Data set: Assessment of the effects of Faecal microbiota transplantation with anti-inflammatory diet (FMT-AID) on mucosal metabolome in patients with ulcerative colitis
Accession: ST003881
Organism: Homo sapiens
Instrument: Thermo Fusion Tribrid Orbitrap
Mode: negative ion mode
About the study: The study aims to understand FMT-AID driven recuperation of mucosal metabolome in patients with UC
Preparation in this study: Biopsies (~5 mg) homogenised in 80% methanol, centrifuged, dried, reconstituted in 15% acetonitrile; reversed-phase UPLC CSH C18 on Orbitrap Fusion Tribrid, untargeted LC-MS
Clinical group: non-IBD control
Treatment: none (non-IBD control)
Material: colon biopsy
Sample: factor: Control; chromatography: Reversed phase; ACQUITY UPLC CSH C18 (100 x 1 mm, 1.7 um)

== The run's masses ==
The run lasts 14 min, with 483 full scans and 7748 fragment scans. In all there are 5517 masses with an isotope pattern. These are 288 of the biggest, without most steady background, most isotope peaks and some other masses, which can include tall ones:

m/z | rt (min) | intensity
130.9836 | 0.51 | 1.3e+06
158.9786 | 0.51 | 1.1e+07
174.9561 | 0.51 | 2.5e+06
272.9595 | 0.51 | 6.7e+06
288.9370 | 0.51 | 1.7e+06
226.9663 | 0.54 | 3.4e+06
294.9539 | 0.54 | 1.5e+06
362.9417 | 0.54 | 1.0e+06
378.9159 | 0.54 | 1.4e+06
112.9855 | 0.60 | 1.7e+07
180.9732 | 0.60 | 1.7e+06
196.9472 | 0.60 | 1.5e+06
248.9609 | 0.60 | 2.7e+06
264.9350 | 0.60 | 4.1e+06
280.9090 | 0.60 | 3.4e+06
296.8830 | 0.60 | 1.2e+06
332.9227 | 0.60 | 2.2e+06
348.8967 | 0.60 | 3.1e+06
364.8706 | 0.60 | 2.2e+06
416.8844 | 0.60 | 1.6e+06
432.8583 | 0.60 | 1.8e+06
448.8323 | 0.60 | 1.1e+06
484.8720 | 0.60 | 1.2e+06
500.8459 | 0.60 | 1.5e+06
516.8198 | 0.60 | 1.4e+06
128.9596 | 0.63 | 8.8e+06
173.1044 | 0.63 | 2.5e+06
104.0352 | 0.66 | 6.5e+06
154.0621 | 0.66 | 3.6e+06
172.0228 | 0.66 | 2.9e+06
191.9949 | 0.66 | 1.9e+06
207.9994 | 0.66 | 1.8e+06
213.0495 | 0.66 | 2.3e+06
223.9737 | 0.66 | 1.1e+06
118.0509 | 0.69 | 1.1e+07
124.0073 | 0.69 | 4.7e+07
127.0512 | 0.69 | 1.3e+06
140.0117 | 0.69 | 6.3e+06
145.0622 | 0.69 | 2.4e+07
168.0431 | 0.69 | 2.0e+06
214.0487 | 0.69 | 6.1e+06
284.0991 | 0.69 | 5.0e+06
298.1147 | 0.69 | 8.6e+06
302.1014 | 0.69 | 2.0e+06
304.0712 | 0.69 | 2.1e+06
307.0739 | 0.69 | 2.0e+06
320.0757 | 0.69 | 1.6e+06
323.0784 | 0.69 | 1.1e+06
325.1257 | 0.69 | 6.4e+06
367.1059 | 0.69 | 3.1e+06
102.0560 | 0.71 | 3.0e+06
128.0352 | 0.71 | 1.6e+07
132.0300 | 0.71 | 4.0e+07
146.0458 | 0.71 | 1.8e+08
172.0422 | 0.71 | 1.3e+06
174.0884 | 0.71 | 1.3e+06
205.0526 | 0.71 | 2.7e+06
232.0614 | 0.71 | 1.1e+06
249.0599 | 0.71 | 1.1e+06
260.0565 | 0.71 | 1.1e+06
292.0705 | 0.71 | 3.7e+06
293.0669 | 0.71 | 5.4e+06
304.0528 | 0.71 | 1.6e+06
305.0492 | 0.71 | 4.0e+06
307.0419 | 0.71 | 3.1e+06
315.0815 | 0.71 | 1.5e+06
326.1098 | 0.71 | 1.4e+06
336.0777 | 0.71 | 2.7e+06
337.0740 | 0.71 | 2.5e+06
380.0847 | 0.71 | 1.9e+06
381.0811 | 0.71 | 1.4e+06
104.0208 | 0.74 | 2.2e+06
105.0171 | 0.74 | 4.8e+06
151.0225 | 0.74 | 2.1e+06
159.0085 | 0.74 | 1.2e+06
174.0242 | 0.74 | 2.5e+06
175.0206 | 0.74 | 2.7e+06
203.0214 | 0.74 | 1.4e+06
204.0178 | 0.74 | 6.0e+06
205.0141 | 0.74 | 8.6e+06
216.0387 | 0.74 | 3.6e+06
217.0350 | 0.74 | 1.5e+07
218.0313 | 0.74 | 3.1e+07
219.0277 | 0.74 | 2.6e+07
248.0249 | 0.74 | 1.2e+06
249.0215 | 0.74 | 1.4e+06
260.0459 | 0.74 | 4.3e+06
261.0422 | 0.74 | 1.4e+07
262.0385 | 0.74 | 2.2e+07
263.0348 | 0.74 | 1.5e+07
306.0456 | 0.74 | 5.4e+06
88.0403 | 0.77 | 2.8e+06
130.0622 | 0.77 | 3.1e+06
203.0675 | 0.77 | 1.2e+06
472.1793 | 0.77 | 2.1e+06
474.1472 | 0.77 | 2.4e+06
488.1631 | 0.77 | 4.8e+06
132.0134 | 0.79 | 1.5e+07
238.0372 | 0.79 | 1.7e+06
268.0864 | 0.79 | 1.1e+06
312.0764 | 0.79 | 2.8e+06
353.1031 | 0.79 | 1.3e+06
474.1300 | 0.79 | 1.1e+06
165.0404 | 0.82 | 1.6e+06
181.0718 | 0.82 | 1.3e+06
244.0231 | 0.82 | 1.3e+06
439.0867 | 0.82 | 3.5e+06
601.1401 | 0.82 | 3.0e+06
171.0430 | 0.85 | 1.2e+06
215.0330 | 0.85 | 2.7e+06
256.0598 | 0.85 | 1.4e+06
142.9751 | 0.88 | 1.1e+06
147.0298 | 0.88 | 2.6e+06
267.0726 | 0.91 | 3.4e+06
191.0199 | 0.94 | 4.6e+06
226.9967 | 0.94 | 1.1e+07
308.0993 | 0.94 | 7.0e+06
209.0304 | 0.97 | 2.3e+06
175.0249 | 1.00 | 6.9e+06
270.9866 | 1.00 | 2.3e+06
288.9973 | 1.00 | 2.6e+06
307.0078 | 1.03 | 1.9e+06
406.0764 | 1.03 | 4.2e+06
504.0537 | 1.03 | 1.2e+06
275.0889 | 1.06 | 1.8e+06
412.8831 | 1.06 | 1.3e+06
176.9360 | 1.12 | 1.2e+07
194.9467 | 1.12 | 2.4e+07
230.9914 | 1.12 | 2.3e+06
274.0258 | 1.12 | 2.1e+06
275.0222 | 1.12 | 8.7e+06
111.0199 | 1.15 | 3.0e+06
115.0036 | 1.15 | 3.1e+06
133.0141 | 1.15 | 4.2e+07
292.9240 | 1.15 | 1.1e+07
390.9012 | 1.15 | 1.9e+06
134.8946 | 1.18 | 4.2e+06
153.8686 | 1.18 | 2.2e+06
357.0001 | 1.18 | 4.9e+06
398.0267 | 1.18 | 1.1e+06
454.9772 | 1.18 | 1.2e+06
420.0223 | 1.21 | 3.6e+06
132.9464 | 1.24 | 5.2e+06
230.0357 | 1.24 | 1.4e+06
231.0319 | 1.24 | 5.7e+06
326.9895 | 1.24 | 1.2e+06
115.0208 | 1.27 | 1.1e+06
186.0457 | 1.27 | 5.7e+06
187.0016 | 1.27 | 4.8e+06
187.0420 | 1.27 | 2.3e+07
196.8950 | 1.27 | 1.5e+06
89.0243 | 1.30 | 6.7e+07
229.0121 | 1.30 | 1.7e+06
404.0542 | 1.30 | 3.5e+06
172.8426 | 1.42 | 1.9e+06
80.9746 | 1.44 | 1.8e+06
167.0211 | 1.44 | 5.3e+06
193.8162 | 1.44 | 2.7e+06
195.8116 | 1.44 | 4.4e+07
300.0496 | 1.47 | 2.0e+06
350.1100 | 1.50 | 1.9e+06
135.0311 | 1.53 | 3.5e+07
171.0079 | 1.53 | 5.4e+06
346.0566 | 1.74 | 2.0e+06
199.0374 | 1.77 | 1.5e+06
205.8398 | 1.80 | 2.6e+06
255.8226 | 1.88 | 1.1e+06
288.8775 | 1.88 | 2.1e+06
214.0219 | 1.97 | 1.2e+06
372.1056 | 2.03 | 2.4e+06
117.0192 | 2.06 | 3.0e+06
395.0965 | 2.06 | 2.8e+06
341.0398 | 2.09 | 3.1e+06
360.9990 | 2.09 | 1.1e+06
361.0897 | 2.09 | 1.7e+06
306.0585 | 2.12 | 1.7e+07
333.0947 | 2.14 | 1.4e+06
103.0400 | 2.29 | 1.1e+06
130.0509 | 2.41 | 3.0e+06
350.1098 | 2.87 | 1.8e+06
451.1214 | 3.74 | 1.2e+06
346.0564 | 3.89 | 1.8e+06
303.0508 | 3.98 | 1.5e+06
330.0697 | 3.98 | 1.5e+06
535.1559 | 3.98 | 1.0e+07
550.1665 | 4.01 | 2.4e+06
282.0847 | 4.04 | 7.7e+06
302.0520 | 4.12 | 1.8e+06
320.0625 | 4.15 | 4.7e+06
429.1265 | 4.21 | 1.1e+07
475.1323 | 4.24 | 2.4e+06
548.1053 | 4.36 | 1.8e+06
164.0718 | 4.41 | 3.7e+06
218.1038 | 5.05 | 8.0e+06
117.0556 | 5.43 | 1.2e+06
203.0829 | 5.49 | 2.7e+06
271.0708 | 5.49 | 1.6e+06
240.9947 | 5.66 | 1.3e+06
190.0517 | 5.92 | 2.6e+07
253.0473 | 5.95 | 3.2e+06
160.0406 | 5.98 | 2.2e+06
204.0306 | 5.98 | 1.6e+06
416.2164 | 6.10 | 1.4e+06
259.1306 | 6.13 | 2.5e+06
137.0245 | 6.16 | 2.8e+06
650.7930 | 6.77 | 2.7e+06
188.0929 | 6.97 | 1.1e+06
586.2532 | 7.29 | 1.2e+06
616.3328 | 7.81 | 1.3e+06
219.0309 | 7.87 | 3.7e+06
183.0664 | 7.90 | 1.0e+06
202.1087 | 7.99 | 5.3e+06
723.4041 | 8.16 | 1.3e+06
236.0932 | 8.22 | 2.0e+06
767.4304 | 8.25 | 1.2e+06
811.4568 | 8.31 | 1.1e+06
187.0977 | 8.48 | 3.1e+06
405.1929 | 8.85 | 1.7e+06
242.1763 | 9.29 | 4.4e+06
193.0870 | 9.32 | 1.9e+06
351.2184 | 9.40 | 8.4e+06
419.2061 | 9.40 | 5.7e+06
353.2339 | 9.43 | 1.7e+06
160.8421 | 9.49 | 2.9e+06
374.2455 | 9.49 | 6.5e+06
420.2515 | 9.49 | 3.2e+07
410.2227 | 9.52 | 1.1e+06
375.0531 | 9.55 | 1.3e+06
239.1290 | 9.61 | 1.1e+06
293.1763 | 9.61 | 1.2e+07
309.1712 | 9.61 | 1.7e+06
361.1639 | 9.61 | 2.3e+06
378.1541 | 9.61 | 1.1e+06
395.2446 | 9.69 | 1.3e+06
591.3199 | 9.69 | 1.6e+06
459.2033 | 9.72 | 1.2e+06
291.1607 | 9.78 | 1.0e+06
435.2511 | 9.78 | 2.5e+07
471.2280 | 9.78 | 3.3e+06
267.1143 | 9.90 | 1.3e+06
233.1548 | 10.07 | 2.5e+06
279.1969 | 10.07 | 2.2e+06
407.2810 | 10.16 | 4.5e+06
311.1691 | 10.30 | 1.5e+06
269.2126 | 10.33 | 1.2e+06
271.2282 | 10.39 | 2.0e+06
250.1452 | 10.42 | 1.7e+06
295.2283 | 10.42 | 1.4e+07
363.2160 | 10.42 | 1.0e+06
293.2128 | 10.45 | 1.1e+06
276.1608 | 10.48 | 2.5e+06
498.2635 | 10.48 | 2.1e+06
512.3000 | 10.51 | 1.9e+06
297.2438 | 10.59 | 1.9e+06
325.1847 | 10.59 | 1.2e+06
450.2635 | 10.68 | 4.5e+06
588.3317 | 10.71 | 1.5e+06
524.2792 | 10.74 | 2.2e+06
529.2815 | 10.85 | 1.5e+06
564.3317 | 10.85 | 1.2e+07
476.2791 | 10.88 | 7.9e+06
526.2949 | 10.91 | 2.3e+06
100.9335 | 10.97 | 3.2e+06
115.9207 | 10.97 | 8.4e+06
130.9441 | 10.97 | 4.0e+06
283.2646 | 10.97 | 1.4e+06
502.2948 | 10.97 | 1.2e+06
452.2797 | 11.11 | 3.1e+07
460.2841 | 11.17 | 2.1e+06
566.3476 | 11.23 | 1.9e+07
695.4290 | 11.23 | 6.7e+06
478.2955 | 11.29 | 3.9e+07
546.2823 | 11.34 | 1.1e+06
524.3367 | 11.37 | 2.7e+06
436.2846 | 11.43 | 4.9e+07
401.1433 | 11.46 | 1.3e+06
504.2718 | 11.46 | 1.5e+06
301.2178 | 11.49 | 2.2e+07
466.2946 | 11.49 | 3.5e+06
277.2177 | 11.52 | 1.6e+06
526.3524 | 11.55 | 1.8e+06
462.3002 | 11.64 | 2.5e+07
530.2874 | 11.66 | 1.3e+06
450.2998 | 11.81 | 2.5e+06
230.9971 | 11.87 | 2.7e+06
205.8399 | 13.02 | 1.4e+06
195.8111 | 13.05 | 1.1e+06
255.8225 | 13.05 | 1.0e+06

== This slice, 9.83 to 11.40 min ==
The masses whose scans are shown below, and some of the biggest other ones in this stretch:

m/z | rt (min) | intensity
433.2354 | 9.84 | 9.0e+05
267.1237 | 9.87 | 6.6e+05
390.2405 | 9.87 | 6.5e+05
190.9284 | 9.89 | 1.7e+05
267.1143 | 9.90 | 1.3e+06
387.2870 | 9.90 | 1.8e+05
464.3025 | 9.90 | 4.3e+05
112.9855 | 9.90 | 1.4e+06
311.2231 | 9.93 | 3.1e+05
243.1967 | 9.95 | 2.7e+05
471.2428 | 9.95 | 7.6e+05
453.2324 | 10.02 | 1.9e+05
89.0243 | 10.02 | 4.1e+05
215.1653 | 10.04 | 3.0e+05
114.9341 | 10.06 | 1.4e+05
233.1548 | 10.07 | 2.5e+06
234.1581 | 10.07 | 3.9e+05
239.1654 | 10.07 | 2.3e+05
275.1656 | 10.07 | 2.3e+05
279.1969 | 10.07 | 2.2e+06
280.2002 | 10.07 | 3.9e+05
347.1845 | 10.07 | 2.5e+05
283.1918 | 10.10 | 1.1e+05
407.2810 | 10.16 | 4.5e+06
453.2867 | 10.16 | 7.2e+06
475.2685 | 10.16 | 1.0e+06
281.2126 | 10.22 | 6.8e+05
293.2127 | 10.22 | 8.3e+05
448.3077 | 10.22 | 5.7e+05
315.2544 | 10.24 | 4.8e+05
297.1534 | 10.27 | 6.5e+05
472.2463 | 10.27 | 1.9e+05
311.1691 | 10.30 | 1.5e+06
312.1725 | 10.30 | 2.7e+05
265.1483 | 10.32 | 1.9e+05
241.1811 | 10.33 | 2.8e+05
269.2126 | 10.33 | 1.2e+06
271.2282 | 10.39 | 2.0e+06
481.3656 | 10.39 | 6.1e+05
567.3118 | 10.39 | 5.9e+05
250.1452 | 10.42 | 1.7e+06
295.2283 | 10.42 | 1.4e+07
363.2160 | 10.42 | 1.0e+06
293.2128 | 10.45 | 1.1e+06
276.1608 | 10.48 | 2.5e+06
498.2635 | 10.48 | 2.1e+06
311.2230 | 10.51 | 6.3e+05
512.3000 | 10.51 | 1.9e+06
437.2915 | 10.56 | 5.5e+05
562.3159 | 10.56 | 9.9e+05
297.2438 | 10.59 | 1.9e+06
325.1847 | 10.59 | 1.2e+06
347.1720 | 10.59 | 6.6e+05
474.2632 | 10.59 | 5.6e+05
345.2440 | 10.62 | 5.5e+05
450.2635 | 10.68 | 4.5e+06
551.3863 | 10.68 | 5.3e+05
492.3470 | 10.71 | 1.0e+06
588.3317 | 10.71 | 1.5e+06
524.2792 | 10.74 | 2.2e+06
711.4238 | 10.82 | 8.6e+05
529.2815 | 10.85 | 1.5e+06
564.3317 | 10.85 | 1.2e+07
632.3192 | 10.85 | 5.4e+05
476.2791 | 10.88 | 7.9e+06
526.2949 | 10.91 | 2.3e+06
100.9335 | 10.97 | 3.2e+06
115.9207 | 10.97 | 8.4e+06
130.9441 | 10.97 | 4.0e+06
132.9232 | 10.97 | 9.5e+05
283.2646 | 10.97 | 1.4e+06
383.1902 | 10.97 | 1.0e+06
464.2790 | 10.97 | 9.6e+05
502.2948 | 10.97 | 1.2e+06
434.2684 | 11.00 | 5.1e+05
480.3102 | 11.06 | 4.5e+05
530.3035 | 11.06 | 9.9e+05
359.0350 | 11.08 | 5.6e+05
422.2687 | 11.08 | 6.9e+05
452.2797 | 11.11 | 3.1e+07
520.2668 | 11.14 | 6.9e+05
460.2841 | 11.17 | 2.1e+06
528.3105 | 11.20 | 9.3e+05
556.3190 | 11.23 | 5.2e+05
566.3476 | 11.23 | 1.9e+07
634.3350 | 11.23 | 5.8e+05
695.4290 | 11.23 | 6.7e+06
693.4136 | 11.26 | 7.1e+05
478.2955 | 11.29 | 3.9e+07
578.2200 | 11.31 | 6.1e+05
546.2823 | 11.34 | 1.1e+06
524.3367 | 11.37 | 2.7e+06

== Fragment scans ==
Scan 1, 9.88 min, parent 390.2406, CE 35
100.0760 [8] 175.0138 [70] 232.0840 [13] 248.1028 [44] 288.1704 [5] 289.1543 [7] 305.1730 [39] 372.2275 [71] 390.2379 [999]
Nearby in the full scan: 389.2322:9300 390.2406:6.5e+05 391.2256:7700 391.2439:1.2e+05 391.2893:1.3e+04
Likely formula C21H33N3O4 ([M-H]-, ion C21H32N3O4-). (p = 0.91).
Chance of each structure for C21H33N3O4 [M-H]-:
  CC(C)(C)C(=O)Nc1cc(NC(=O)C(C)(C)C)c(O)c(NC(=O)C(C)(C)C)c1 (in silico): 0.14
  CC(C)(C)NC(=O)c1cc(NC(=O)C(C)(C)C)c(O)c(NC(=O)C(C)(C)C)c1: 0.06
  CC(C)(C)NC(=O)c1cc(NC(=O)C(C)(C)C)cc(NC(=O)C(C)(C)C)c1O: 0.03
  something else: 0.77
Peak assignments:
  100.0760 = C5H10NO-
  232.0840 = C12H12N2O3-•
  248.1028 = C12H14N3O3-
  288.1704 = C16H22N3O2-
  289.1543 = C16H21N2O3-
  372.2275 = C21H30N3O3-
  390.2379 = precursor

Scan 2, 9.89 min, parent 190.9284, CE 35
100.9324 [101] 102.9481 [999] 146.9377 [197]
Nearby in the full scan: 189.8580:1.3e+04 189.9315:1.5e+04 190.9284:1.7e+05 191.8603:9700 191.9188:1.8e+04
Likely inorganic or metal-containing ion. (p = 0.80)

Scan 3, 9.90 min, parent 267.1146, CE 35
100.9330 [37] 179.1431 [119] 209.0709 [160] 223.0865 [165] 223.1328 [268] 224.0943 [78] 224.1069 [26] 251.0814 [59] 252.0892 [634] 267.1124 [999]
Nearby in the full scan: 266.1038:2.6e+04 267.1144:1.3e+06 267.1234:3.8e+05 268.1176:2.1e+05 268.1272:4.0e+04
Likely formula C16H16N2O2 ([M-H]-, ion C16H15N2O2-). (p = 0.97).
Chance of each structure for C16H16N2O2 [M-H]-:
  CC1=CC(C)=NC1=C1C(=O)C(c2[nH]c(C)cc2C)C1=O: 0.24
  CC1=CC(C)N2C(=O)C3=C4C(C)=CC(C)N4C(=O)C3=C12: 0.14
  C=C1C=C(C)c2cc3c(C)cc(O)nc3c(O)c2N1C: 0.04
  something else: 0.58
Peak assignments:
  209.0709 = C13H9N2O-
  223.0865 = C14H11N2O-
  224.0943 = C14H12N2O-•
  224.1069 = C15H14NO-
  251.0814 = C15H11N2O2-
  252.0892 = C15H12N2O2-•
  267.1124 = precursor

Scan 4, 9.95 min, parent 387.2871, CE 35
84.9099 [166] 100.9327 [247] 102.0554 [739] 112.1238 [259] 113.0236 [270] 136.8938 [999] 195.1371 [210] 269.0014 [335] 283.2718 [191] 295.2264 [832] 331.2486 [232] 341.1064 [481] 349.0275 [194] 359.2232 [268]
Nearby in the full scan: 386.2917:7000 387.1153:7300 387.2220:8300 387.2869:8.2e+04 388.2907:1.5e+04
Best ion formula, uncertain: C20H39N2O5-. This scan alone may not settle the call.

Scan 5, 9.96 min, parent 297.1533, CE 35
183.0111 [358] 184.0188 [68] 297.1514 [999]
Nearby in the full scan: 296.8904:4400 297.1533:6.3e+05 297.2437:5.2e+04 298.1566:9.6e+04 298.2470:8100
Composition C16H25O3S-; not identified further. (p = 1.00). Likely class: Benzene and substituted derivatives.
Peak assignments:
  183.0111 = C8H7O3S-
  184.0188 = C8H8O3S-•
  297.1514 = precursor

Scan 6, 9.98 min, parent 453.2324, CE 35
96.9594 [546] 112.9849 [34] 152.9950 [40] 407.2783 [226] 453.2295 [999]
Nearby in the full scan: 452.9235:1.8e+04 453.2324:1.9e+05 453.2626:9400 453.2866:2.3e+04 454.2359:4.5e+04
Composition C24H37O6S-; not identified further. Another ion of the same compound would help confirm this. (p = 0.97).
Peak assignments:
  96.9594 = HO4S-
  453.2295 = precursor

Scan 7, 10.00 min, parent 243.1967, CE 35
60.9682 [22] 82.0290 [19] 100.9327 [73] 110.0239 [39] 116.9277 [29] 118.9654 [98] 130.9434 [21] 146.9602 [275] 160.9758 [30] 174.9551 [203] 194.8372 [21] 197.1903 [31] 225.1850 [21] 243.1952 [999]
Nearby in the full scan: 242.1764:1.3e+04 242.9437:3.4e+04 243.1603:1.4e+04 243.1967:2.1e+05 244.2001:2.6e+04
Best ion formula, uncertain: C14H27O3-. This scan alone may not settle the call.

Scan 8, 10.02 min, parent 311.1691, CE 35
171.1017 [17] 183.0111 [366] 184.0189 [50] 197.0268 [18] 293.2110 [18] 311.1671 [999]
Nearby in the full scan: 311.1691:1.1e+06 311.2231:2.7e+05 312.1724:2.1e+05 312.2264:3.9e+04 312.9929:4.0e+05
Composition C17H27O3S-; not identified further. (p = 1.00). Likely class: Benzene and substituted derivatives.
Peak assignments:
  171.1017 = C9H15O3-
  183.0111 = C8H7O3S-
  184.0189 = C8H8O3S-•
  197.0268 = C9H9O3S-
  311.1671 = precursor

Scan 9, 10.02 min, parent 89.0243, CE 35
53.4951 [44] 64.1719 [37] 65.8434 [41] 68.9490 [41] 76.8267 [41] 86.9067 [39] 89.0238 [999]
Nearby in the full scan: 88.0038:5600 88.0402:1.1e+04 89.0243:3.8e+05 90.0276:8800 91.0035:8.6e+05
Composition C3H5O3-; not identified further. This scan alone may not settle the call.

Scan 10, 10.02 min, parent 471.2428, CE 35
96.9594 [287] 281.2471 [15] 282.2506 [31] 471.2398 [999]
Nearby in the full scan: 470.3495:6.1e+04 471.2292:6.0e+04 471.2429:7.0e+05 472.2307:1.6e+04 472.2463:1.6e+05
Likely formula C24H40O7S ([M-H]-, ion C24H39O7S-). (p = 0.99). Likely class: Steroids and steroid derivatives.
Chance of each structure for C24H40O7S [M-H]-:
  3-Ketopetromyzonol sulfate, CC(CCCOS(=O)(=O)O)C1CCC2C3C(O)CC4CC(=O)CCC4(C)C3CC(O)C12C: 0.10
  Ursodeoxycholic acid 3-sulfate, CC(CCC(=O)O)C1CCC2C3C(O)CC4CC(OS(=O)(=O)O)CCC4(C)C3CCC12C: 0.07
  deoxycholic acid 12-sulfate, CC(CCC(=O)O)C1CCC2C3CCC4CC(O)CCC4(C)C3CC(OS(=O)(=O)O)C12C: 0.07
  deoxycholic acid sulfate, CC(CCC(=O)OS(=O)(=O)O)C1CCC2C3C(O)CC4CCCCC4(C)C3CC(O)C12C: 0.06
  something else: 0.70
Peak assignments:
  96.9594 = HO4S-
  281.2471 = C18H33O2-
  471.2398 = precursor

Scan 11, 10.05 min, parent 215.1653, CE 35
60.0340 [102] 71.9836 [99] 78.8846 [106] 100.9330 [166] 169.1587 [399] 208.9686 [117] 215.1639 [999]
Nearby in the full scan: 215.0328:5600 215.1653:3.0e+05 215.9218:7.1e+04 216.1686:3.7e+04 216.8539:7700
Composition C12H23O3-; not identified further.

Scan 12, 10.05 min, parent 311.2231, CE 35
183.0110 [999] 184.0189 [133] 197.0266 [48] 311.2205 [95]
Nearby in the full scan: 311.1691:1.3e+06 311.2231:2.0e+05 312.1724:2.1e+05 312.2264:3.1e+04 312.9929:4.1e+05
Composition C18H31O4-; not identified further. The spectrum may be mixed.

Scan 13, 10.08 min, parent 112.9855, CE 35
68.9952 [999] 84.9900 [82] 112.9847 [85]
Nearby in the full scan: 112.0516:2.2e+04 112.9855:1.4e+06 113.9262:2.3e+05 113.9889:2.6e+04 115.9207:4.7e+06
Likely Trifluoroacetic acid, O=C(O)C(F)(F)F (C2HF3O2, [M-H]-). (p = 0.81).
Chance of each structure for C2HF3O2 [M-H]-:
  Trifluoroacetic acid, O=C(O)C(F)(F)F: 0.81
  something else: 0.19
Peak assignments:
  68.9952 = CF3-
  84.9900 = CF3O-
  112.9847 = precursor

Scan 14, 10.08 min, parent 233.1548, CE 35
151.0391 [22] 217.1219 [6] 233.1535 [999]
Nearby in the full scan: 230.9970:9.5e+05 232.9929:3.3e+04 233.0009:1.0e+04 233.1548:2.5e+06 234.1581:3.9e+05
Best ion formula, uncertain: C15H21O2-.

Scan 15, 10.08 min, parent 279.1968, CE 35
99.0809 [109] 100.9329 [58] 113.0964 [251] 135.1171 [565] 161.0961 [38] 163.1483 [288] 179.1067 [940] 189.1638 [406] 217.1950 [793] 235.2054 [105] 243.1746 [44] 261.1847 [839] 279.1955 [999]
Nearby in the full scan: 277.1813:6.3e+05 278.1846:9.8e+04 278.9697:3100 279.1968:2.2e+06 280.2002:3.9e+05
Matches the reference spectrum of FA 17:3;O: C17H28O3, ion [M-H]-. Only the carbons, unsaturation and extra oxygens of the chain are known. Class: fatty acid.
Peak assignments:
  113.0964 = C7H13O-
  135.1171 = C10H15-
  163.1483 = C12H19-
  179.1067 = C11H15O2-
  189.1638 = C14H21-
  217.1950 = C16H25-
  235.2054 = C16H27O-
  261.1847 = C17H25O2-
  279.1955 = precursor

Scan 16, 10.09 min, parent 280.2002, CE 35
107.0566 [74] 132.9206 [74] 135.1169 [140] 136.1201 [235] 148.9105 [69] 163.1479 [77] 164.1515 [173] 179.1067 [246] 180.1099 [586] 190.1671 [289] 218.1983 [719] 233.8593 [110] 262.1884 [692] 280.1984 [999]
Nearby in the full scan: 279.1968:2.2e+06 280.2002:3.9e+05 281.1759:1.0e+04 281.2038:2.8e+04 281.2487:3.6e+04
Composition C17H27O3-; not identified further. The selected precursor is its M+1 isotope peak.

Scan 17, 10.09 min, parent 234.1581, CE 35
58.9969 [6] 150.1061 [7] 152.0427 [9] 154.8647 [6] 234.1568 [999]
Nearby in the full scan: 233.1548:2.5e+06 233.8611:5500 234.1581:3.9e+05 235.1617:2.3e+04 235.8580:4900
Best ion formula, uncertain: C15H21O2-. The selected precursor is its M+1 isotope peak.

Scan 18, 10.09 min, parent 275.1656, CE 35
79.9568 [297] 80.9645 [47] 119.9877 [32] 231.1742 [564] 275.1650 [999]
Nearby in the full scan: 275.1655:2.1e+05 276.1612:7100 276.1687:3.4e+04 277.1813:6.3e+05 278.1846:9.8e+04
Likely formula C17H24O3 ([M-H]-, ion C17H23O3-). This scan alone may not settle the call. (p = 0.93).
Chance of each structure for C17H24O3 [M-H]-:
  3,5-Di-tert-butyl-4-hydroxycinnamic acid, (E)-, CC(C)(C)c1cc(C=CC(=O)O)cc(C(C)(C)C)c1O: 0.41
  CC(C(=O)O)=C1C=C(C(C)(C)C)C(=O)C(C(C)(C)C)=C1: 0.03
  something else: 0.56
Peak assignments:
  231.1742 = C16H23O-
  275.1650 = precursor

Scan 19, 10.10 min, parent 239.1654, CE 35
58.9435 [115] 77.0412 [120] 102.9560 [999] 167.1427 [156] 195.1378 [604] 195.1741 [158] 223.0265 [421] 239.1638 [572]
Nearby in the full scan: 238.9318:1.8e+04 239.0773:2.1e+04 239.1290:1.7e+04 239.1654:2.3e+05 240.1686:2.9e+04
Best ion formula, uncertain: C14H23O3-.

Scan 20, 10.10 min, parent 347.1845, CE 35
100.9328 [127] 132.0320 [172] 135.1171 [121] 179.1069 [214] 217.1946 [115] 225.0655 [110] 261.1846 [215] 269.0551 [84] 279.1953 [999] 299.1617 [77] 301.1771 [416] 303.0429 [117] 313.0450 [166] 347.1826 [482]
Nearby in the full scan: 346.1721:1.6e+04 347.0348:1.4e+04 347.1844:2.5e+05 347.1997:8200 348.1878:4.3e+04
Elutes with scan 15, and the two masses fit one molecule, C17H28O3, as [M-H]- there and [M-H+HCOONa]- here. So this ion is probably C18H28NaO5-.
Peak assignments:
  135.1171 = C10H15-
  179.1069 = C11H15O2-
  217.1946 = C16H25-
  261.1846 = C17H25O2-
  279.1953 = C17H27O3-
  299.1617 = C17H24NaO3-
  301.1771 = C17H26NaO3-
  347.1826 = precursor

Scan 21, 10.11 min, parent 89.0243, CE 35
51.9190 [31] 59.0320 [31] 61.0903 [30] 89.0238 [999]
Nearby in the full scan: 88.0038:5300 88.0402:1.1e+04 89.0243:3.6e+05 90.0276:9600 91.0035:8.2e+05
Best ion formula, uncertain: C3H5O3-. This scan alone may not settle the call.

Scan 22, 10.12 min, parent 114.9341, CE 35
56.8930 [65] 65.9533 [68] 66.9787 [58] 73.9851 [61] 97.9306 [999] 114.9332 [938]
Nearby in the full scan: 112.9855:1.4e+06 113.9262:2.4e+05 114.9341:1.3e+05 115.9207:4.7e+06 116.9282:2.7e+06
Likely inorganic or metal-containing ion. (p = 0.65)

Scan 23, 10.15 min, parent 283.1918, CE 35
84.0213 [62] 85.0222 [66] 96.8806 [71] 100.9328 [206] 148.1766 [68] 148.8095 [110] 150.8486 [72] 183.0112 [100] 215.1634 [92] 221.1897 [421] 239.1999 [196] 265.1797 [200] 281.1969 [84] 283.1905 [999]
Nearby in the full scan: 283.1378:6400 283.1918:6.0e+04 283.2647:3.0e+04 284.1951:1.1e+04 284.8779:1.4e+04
Likely formula C16H28O4 ([M-H]-, ion C16H27O4-). (p = 0.90).
Peak assignments:
  215.1634 = C12H23O3-
  221.1897 = C15H25O-
  239.1999 = C15H27O2-
  265.1797 = C16H25O3-
  283.1905 = precursor

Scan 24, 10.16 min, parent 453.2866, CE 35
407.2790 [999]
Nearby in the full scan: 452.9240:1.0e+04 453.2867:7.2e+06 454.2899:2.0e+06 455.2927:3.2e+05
Composition C25H41O7-; not identified further. (p = 0.99). Likely class: Steroids and steroid derivatives.
Peak assignments:
  407.2790 = C24H39O5-

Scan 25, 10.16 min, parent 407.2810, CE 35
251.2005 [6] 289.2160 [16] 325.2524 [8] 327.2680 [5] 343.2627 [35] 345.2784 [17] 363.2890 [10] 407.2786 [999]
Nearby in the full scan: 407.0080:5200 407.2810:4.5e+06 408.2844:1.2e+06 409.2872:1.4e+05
Comes out with scan 24, and together they fit one molecule, C24H40O5, as [M+HCOO]- there and [M-H]- here. Putatively cholic acid (C24H40O5, [M-H]-): CC(CCC(=O)O)C1CCC2C3C(O)CC4CC(O)CCC4(C)C3CC(O)C12C. Compound class: Lipids and lipid-like molecules > Steroids and steroid derivatives.
Peak assignments:
  251.2005 = C16H27O2-
  289.2160 = C19H29O2-
  343.2627 = C23H35O2-
  345.2784 = C23H37O2-
  363.2890 = C23H39O3-
  407.2786 = precursor

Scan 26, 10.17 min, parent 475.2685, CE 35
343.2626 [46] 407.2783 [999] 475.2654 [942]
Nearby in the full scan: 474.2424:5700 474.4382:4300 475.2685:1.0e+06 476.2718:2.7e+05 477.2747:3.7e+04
Comes out with scan 25, and the two masses fit one molecule, C24H40O5, as [M-H]- there and [M-H+HCOONa]- here. So this ion is probably C25H40NaO7-.
Peak assignments:
  343.2626 = C23H35O2-
  407.2783 = C24H39O5-
  475.2654 = precursor

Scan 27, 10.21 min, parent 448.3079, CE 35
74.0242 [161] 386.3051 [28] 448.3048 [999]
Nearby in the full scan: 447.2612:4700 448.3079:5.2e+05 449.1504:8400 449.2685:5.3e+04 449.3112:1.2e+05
[M-H]- of C26H43NO5: Glycoursodeoxycholic acid, CC(CCC(=O)NCC(=O)O)C1CCC2C3C(O)CC4CC(O)CCC4(C)C3CCC12C, or an isomer much like it. (p = 0.94). Likely class: Steroids and steroid derivatives.
Peak assignments:
  74.0242 = C2H4NO2-
  386.3051 = C25H40NO2-
  448.3048 = precursor

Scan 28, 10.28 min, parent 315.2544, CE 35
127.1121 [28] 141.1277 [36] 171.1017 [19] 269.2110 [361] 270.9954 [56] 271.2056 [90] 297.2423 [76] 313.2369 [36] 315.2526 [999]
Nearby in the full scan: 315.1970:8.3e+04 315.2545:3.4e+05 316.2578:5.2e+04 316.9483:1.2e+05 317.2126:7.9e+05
Composition C18H35O4-; not identified further. (p = 1.00). Likely class: Fatty Acyls.
Peak assignments:
  127.1121 = C8H15O-
  141.1277 = C9H17O-
  171.1017 = C9H15O3-
  269.2110 = C16H29O3-
  297.2423 = C18H33O3-
  315.2526 = precursor

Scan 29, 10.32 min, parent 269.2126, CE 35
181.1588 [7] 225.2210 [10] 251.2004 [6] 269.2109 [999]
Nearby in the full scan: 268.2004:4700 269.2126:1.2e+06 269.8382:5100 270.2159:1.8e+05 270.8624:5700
Composition C16H29O3-; not identified further. May be an in-source fragment. (p = 0.98).
Peak assignments:
  181.1588 = C12H21O-
  225.2210 = C15H29O-
  251.2004 = C16H27O2-
  269.2109 = precursor

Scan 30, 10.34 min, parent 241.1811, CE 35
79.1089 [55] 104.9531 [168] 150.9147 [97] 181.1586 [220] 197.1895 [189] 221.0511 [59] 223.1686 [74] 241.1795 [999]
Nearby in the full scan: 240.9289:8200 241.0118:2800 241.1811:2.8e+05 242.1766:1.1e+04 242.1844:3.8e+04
Composition C14H25O3-; not identified further. (p = 1.00). Likely class: Fatty Acyls.
Peak assignments:
  181.1586 = C12H21O-
  197.1895 = C13H25O-
  223.1686 = C14H23O2-
  241.1795 = precursor

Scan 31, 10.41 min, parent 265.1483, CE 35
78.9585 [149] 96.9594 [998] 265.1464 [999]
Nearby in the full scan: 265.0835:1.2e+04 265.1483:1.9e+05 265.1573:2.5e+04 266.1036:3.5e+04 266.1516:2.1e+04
Likely formula C12H26O4S ([M-H]-, ion C12H25O4S-). (p = 0.78). Likely class: Organic sulfuric acids and derivatives. This scan alone may not settle the call.
Chance of each structure for C12H26O4S [M-H]-:
  Dodecyl sulfate, CCCCCCCCCCCCOS(=O)(=O)O: 0.22
  dodecan-5-yl hydrogen sulfate, CCCCCCCC(CCCC)OS(=O)(=O)O: 0.05
  dodecan-6-yl hydrogen sulfate, CCCCCCC(CCCCC)OS(=O)(=O)O: 0.05
  7-methylundecyl hydrogen sulfate, CCCCC(C)CCCCCCOS(=O)(=O)O: 0.04
  2-methylundecyl hydrogen sulfate, CCCCCCCCCC(C)COS(=O)(=O)O: 0.03
  something else: 0.61
Peak assignments:
  96.9594 = HO4S-
  265.1464 = precursor

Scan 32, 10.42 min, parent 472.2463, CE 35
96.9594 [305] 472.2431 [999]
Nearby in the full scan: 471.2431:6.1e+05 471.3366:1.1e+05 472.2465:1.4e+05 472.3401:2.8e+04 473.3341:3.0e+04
Likely formula C24H40O7S ([M-H]-, ion C24H39O7S-). (p = 0.92) Likely class: Steroids and steroid derivatives. The selected precursor is its M+1 isotope peak.

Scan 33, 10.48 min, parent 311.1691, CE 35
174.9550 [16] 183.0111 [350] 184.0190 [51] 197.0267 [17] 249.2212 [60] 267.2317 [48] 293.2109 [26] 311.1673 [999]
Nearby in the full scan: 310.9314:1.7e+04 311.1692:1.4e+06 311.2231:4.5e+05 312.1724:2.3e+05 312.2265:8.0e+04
Composition C17H27O3S-; not identified further. (p = 1.00). Likely class: Benzene and substituted derivatives.
Peak assignments:
  183.0111 = C8H7O3S-
  184.0190 = C8H8O3S-•
  197.0267 = C9H9O3S-
  311.1673 = precursor

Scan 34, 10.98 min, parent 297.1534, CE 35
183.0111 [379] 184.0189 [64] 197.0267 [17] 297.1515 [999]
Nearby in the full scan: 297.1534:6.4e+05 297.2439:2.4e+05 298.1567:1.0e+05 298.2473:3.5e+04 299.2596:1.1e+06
Likely formula C16H26O3S ([M-H]-, ion C16H25O3S-). (p = 1.00). Likely class: Benzene and substituted derivatives.
Chance of each structure for C16H26O3S [M-H]-:
  4-decan-3-ylbenzenesulfonic acid, CCCCCCCC(CC)c1ccc(S(=O)(=O)O)cc1: 0.19
  4-decan-2-ylbenzenesulfonic acid, CCCCCCCCC(C)c1ccc(S(=O)(=O)O)cc1: 0.07
  4-decylbenzenesulfonic acid, CCCCCCCCCCc1ccc(S(=O)(=O)O)cc1: 0.05
  4-decan-5-ylbenzenesulfonic acid, CCCCCC(CCCC)c1ccc(S(=O)(=O)O)cc1: 0.04
  C10-LAS, CCCCCCC(CCC)c1ccc(S(=O)(=O)O)cc1: 0.04
  something else: 0.61
Peak assignments:
  183.0111 = C8H7O3S-
  184.0189 = C8H8O3S-•
  197.0267 = C9H9O3S-
  297.1515 = precursor

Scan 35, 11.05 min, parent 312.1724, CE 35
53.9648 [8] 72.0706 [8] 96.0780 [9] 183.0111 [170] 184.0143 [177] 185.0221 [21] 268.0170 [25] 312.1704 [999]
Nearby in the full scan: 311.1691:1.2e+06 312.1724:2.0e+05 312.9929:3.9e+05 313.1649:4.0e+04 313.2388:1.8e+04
Composition C17H27O3S-; not identified further. The selected precursor is its M+1 isotope peak.

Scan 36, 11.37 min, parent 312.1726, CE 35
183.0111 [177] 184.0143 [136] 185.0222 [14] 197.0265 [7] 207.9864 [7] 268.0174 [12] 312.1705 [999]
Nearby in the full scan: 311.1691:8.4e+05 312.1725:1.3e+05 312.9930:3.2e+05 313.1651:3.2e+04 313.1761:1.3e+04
Likely formula C17H28O3S ([M-H]-, ion C17H27O3S-). (p = 0.93) Likely class: Benzene and substituted derivatives. The selected precursor is its M+1 isotope peak.

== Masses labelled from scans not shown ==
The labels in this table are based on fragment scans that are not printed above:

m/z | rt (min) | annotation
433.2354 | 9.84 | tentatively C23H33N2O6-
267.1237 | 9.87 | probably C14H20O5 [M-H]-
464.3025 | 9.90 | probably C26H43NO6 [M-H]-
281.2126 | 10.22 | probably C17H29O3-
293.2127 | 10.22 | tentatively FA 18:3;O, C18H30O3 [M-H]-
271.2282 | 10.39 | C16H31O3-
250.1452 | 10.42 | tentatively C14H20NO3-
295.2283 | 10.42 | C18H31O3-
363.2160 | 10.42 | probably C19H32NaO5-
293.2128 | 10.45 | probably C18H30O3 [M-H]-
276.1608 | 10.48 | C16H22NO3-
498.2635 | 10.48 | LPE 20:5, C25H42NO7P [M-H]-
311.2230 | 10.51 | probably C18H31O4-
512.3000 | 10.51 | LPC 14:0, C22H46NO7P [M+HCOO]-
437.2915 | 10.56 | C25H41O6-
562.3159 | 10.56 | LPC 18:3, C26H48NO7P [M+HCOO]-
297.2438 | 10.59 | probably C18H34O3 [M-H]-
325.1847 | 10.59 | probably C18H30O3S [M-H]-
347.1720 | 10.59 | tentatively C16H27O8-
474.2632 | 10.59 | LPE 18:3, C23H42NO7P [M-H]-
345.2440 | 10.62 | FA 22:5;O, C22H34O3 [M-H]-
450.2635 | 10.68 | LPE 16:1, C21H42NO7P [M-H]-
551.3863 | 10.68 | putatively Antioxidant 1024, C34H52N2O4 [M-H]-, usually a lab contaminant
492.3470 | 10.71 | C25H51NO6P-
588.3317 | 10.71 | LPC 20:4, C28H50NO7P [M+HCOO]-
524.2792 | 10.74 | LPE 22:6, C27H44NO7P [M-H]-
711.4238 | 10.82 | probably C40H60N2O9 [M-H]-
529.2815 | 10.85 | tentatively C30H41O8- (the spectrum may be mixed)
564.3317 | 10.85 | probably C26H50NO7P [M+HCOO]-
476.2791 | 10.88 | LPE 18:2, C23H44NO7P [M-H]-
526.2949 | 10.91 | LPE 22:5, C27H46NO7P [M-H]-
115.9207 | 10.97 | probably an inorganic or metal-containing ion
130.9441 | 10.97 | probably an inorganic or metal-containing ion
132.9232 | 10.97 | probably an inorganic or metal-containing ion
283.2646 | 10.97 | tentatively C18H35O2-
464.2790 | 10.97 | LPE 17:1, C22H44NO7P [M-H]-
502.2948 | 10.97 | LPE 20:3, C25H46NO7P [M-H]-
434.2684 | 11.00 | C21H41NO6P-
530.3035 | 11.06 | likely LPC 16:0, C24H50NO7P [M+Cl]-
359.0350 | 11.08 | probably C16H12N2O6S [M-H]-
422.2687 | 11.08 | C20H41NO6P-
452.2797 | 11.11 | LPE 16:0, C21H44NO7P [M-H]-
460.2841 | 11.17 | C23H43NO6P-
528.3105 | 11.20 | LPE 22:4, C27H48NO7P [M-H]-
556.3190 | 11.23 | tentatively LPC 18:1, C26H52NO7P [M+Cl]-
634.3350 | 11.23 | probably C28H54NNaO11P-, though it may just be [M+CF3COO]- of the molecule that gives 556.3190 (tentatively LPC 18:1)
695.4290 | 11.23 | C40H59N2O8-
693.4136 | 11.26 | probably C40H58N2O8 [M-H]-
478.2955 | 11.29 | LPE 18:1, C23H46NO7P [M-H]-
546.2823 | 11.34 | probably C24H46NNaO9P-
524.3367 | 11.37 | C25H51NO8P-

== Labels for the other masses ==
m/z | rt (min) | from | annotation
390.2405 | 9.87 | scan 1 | probably C21H33N3O4 [M-H]-
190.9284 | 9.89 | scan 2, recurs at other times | probably an inorganic or metal-containing ion (perhaps background, or a peak's tail)
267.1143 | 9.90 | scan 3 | probably C16H16N2O2 [M-H]-
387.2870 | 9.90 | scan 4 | tentatively C20H39N2O5-
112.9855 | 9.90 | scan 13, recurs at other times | likely Trifluoroacetic acid, C2HF3O2 [M-H]-, usually a lab contaminant (perhaps background, or a peak's tail)
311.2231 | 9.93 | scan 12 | probably C18H31O4- (the spectrum may be mixed)
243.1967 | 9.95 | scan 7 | tentatively C14H27O3-
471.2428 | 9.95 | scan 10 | probably C24H40O7S [M-H]-
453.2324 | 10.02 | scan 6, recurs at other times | probably C24H37O6S- (perhaps background, or a peak's tail)
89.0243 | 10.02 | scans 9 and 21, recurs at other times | probably C3H5O3- (perhaps background, or a peak's tail)
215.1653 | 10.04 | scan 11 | probably C12H23O3-
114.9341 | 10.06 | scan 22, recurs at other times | probably an inorganic or metal-containing ion (perhaps background, or a peak's tail)
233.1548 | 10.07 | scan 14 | tentatively C15H21O2-
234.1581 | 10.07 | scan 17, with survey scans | probably an isotope peak of 233.1548
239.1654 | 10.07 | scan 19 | tentatively C14H23O3-
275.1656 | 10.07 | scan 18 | probably C17H24O3 [M-H]-
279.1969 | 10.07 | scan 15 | putatively FA 17:3;O, C17H28O3 [M-H]-
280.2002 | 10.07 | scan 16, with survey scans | probably an isotope peak of 279.1969
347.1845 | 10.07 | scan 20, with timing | probably [M-H+HCOONa]- of the molecule that gives 279.1969 (putatively FA 17:3;O)
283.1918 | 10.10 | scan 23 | probably C16H28O4 [M-H]-
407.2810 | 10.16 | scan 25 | putatively cholic acid, C24H40O5 [M-H]-
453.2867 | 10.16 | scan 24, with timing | probably [M+HCOO]- of the molecule that gives 407.2810 (putatively cholic acid)
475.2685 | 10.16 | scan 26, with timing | probably [M-H+HCOONa]- of the molecule that gives 407.2810 (putatively cholic acid)
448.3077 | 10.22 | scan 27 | Glycoursodeoxycholic acid or an isomer, C26H43NO5 [M-H]-
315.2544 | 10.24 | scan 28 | C18H35O4-
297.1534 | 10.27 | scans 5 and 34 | probably C16H26O3S [M-H]-
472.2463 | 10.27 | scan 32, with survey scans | probably an isotope peak of 471.2428
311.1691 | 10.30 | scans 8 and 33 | C17H27O3S-
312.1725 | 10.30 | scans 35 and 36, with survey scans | probably an isotope peak of 311.1691
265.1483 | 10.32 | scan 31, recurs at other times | probably C12H26O4S [M-H]- (perhaps background, or a peak's tail)
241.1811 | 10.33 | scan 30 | C14H25O3-
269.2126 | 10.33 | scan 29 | C16H29O3-
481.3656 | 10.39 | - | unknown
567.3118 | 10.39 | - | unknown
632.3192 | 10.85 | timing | probably [M+HCOO+HCOONa]- of the molecule that gives 564.3317 (C26H50NO7P)
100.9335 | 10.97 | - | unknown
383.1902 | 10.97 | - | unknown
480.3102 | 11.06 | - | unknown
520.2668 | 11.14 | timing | probably [M-H+HCOONa]- of the molecule that gives 452.2797 (LPE 16:0)
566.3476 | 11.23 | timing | probably [M+HCOO]- of the molecule that gives 556.3190 (tentatively LPC 18:1)
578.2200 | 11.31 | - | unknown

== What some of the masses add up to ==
- At 10.07 min, 2 masses probably come from one molecule, putatively FA 17:3;O (C17H28O3): 279.1969 [M-H]- and 347.1845 [M-H+HCOONa]-.
- At 10.16 min, 3 masses probably come from one molecule, putatively cholic acid (C24H40O5): 407.2810 [M-H]-, 453.2867 [M+HCOO]- and 475.2685 [M-H+HCOONa]-.
- At 10.85 min, 2 masses probably come from one molecule, C26H50NO7P: 564.3317 [M+HCOO]- and 632.3192 [M+HCOO+HCOONa]-.
- At 11.11 min, 2 masses probably come from one molecule, LPE 16:0 (C21H44NO7P): 452.2797 [M-H]- and 520.2668 [M-H+HCOONa]-.
- At 11.23 min, 2 masses probably come from one molecule, tentatively LPC 18:1 (C26H52NO7P): 556.3190 [M+Cl]- and 566.3476 [M+HCOO]-.